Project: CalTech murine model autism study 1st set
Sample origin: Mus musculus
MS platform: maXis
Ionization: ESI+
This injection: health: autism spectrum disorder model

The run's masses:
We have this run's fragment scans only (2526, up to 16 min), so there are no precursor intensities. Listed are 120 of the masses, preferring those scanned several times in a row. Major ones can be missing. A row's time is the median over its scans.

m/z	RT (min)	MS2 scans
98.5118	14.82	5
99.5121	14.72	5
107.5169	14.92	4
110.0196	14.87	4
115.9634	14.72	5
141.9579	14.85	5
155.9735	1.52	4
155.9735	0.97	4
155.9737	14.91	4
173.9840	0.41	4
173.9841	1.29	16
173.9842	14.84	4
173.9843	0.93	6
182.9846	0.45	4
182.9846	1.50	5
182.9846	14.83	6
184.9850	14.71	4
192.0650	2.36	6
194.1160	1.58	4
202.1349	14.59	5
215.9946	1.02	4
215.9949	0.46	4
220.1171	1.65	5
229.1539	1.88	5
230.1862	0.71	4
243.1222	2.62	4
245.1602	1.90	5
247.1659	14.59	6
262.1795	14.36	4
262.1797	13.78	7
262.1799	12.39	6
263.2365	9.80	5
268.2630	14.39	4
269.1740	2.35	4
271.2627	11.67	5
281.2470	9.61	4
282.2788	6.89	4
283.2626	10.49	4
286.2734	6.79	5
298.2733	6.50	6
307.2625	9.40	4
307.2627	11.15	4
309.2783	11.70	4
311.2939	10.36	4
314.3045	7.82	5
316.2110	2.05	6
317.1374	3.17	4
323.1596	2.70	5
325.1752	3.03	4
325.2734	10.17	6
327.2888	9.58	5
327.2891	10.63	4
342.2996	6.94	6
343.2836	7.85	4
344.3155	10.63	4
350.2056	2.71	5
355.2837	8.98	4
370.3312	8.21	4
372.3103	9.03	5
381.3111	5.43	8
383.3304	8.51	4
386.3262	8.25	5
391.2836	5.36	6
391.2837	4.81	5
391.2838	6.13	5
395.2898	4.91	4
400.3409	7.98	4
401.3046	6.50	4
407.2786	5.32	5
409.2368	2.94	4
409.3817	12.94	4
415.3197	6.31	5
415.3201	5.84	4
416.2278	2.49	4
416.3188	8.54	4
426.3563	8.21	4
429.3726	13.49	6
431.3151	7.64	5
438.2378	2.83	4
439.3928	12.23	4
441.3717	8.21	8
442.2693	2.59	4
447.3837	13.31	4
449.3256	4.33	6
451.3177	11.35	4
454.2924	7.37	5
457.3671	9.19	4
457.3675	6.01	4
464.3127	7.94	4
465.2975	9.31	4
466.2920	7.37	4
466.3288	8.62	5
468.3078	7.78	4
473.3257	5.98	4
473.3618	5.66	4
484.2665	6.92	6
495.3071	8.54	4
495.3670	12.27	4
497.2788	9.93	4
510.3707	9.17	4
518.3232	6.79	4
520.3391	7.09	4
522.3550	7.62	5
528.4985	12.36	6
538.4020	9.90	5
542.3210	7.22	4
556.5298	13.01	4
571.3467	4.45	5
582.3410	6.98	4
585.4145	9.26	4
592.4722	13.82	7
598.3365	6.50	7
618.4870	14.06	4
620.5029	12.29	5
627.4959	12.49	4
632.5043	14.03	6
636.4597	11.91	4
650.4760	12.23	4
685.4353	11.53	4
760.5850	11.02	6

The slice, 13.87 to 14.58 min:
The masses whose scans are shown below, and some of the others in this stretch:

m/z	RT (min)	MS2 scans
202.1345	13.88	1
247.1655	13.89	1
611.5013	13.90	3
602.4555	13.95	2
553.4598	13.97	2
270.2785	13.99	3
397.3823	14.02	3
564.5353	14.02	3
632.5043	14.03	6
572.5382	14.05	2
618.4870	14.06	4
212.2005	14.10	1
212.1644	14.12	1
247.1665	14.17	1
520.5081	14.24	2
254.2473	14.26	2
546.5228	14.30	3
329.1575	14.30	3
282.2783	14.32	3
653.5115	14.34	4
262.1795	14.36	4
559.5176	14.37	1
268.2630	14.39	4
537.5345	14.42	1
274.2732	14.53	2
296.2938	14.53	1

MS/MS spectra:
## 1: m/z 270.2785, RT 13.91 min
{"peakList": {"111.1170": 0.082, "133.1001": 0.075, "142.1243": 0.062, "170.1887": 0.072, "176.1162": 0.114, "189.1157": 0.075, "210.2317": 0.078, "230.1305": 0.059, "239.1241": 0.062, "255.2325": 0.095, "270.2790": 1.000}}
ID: Ion formula probably C17H36NO+.

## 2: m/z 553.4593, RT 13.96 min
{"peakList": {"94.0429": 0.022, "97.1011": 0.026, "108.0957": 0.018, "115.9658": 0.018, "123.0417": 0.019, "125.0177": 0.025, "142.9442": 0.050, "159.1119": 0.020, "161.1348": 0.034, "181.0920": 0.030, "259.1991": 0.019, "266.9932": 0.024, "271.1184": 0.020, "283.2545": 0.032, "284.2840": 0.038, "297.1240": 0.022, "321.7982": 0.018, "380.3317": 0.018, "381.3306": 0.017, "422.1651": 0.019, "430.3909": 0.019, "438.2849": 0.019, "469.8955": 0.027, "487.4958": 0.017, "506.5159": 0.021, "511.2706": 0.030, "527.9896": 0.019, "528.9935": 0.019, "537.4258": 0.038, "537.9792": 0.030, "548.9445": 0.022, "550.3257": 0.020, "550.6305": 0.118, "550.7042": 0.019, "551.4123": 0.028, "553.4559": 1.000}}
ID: Low-mass fragments fit 97.1011 C7H13+.

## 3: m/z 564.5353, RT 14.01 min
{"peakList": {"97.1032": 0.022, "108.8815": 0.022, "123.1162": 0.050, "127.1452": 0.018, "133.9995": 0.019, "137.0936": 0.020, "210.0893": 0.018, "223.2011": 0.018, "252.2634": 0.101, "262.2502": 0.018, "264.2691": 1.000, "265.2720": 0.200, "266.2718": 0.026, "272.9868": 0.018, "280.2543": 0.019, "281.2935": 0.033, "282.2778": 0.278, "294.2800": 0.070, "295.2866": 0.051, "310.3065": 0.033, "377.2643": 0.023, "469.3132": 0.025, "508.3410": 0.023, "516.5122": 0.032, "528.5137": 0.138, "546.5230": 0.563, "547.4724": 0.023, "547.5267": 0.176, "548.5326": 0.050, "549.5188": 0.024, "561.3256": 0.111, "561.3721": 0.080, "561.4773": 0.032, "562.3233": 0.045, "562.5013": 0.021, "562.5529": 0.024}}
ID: Level 3: Cer 18:1;O2/18:1 | C36H69NO3 | [M+H]+.
Peak assignments: 123.1162 C9H15+; 264.2691 C18H34N+; 282.2778 C18H36NO+; 294.2800 C19H36NO+; 528.5137 C36H66NO+ (2 H2O lost); 546.5230 C36H68NO2+ (H2O lost)

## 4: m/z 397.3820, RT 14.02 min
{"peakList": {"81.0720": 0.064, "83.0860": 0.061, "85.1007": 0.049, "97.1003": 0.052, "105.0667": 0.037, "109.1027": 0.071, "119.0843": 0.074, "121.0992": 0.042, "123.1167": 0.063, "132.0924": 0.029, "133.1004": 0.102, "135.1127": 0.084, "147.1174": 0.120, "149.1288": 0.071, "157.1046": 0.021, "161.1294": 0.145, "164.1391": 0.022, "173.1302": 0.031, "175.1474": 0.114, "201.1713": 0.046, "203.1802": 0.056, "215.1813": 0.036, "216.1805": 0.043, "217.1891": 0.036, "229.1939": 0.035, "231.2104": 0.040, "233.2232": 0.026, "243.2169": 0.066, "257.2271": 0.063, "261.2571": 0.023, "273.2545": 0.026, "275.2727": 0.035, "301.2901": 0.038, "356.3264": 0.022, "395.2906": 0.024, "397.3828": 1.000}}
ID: The ion is C29H49+.

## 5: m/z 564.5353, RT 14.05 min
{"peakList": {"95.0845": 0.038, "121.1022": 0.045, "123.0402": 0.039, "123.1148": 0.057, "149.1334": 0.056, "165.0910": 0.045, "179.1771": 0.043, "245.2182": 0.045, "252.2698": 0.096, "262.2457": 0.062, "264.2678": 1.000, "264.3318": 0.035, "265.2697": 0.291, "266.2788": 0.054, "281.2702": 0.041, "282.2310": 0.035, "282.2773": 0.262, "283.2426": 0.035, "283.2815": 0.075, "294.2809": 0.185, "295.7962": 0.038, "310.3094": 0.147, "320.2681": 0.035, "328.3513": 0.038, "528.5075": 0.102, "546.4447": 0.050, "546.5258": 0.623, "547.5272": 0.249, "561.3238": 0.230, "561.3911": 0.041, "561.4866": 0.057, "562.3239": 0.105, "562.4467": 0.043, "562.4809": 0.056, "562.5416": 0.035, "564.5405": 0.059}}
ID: The fragments point to ceramide: Cer 18:1;O2/18:1, C36H69NO3, [M+H]+.
Peak assignments: 165.0910 C10H13O2+; 264.2678 C18H34N+; 282.2773 C18H36NO+; 310.3094 C20H40NO+; 546.5258 C36H68NO2+ (H2O lost)

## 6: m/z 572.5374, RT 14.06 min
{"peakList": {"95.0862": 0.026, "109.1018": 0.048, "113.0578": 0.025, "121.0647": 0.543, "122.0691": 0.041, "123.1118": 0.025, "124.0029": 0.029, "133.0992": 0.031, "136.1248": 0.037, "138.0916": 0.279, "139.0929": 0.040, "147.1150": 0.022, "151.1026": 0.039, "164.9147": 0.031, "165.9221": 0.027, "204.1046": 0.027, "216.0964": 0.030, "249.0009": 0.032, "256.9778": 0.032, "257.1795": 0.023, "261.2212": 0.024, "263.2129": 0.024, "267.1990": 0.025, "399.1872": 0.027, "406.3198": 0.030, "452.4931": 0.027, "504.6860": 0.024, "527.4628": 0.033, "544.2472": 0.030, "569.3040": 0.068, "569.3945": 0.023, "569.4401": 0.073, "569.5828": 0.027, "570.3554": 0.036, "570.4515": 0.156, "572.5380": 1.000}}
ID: Likely N-[2-(4-hydroxyphenyl)ethyl]triacontanamide, CCCCCCCCCCCCCCCCCCCCCCCCCCCCCC(=O)NCCc1ccc(O)cc1 or a close isomer (C38H69NO2, [M+H]+). Estimated probability 0.75. Class: Phenols.
Peak assignments: 95.0862 C7H11+; 109.1018 C8H13+; 121.0647 C8H9O+; 138.0916 C8H12NO+; 261.2212 C18H29O+; 572.5380 precursor

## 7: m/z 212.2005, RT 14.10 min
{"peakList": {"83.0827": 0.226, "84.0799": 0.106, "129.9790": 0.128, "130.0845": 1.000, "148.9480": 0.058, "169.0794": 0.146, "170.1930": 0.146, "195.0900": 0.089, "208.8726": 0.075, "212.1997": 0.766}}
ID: Ion formula probably C13H26NO+. Some main peaks are unassigned, so the spectrum may be mixed.

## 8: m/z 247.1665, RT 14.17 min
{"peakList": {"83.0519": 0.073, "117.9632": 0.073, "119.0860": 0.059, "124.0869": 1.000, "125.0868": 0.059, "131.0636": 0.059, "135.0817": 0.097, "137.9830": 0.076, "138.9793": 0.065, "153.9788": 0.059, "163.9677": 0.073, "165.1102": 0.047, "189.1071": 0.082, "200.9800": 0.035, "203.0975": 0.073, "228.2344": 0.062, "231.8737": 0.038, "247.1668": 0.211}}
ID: Ion formula probably C12H19N6+. This scan alone may not settle the call. Estimated probability 0.90.
Peak assignments: 124.0869 C6H10N3+; 247.1668 precursor

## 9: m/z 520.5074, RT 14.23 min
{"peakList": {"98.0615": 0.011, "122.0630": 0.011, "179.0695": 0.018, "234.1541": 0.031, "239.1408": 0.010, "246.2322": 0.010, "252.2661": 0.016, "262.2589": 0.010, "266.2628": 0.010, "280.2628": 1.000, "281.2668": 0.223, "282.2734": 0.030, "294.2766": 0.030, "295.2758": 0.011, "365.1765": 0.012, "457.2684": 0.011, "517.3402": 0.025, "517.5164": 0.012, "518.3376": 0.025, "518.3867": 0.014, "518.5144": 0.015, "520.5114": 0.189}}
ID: Ranked ion formulas (unconfirmed): C34H66NO2+ 0.12.

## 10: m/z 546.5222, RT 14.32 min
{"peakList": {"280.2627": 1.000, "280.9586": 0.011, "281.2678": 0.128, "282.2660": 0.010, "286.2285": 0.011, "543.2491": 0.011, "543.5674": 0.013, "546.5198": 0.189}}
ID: Ranked ion formulas (unconfirmed): C36H68NO2+ 0.20.

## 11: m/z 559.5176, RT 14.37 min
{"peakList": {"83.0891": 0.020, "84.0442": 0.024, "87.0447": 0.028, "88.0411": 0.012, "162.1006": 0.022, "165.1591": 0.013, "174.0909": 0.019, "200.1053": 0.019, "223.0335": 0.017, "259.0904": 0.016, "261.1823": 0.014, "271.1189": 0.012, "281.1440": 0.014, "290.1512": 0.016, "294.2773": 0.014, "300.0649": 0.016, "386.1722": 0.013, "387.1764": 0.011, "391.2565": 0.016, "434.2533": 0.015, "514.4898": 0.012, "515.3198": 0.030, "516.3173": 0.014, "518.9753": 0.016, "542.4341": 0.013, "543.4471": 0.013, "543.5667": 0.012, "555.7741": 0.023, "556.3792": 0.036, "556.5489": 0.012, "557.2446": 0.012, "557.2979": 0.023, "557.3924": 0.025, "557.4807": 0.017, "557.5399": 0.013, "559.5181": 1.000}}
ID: The ion is C34H68N2NaO2+. This ion alone may not settle the call.

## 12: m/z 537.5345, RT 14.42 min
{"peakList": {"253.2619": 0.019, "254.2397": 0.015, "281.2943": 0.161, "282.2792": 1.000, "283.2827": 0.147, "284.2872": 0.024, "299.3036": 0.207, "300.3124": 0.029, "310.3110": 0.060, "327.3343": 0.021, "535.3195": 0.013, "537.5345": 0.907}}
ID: Tentatively N-[2-(hexadecanoylamino)ethyl]hexadecanamide, CCCCCCCCCCCCCCCC(=O)NCCNC(=O)CCCCCCCCCCCCCCC or a related isomer (C34H68N2O2, [M+H]+). Estimated probability 0.68.
Peak assignments: 281.2943 C18H37N2+; 282.2792 C18H36NO+; 299.3036 C18H39N2O+; 310.3110 C20H40NO+; 537.5345 precursor

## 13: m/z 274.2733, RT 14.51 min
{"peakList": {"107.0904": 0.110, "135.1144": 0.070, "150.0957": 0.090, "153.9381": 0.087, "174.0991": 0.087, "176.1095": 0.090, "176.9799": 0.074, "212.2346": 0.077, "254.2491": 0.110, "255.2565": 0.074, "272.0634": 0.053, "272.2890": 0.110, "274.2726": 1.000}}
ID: Ion formula probably C16H36NO2+.

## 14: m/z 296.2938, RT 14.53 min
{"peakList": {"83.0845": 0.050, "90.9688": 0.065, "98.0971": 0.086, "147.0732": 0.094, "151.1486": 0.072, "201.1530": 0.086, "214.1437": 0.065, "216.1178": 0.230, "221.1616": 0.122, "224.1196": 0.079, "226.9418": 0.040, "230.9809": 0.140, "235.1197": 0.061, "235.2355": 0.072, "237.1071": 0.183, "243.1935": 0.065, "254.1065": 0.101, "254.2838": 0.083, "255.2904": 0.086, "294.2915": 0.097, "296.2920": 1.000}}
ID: Mass differences fit C2H2O to 254.2838. Low-mass fragments fit 151.1486 C11H19+, 83.0845 C6H11+.

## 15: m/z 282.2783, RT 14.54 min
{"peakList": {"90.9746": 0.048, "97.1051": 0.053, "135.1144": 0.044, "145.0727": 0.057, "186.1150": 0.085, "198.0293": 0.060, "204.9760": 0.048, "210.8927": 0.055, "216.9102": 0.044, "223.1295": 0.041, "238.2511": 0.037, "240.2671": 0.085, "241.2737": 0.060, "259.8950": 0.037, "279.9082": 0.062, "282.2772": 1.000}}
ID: Ion formula probably C18H36NO+. This scan alone may not settle the call.

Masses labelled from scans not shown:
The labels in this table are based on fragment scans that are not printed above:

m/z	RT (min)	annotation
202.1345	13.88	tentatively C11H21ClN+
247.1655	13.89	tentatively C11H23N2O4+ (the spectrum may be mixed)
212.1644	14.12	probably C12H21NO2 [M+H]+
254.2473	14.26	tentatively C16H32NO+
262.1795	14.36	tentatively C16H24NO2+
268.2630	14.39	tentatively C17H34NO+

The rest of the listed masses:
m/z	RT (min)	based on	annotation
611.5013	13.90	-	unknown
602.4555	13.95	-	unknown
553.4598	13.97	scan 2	unknown
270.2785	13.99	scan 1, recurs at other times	tentatively C17H36NO+ (perhaps background, or a peak's tail)
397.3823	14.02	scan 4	probably C29H49+
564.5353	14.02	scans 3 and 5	Cer 18:1;O2/18:1, C36H69NO3 [M+H]+
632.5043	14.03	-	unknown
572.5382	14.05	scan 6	likely N-[2-(4-hydroxyphenyl)ethyl]triacontanamide or an isomer, C38H69NO2 [M+H]+
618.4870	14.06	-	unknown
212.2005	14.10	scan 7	tentatively C13H26NO+ (the spectrum may be mixed)
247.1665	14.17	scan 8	tentatively C12H19N6+
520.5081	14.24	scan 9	unknown
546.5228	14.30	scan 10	unknown
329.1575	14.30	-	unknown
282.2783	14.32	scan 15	tentatively C18H36NO+
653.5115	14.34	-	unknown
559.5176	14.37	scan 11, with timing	probably [M+Na]+ of the molecule that gives 537.5345 (tentatively N-[2-(hexadecanoylamino)ethyl]hexadecanamide or an isomer), usually a lab contaminant
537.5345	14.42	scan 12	tentatively N-[2-(hexadecanoylamino)ethyl]hexadecanamide or an isomer, C34H68N2O2 [M+H]+, usually a lab contaminant
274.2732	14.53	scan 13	tentatively C16H36NO2+
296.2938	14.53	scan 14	unknown

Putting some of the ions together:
- At 14.42 min, 2 masses probably come from one molecule, tentatively N-[2-(hexadecanoylamino)ethyl]hexadecanamide or an isomer (C34H68N2O2), usually a lab contaminant: 537.5345 [M+H]+ and 559.5176 [M+Na]+.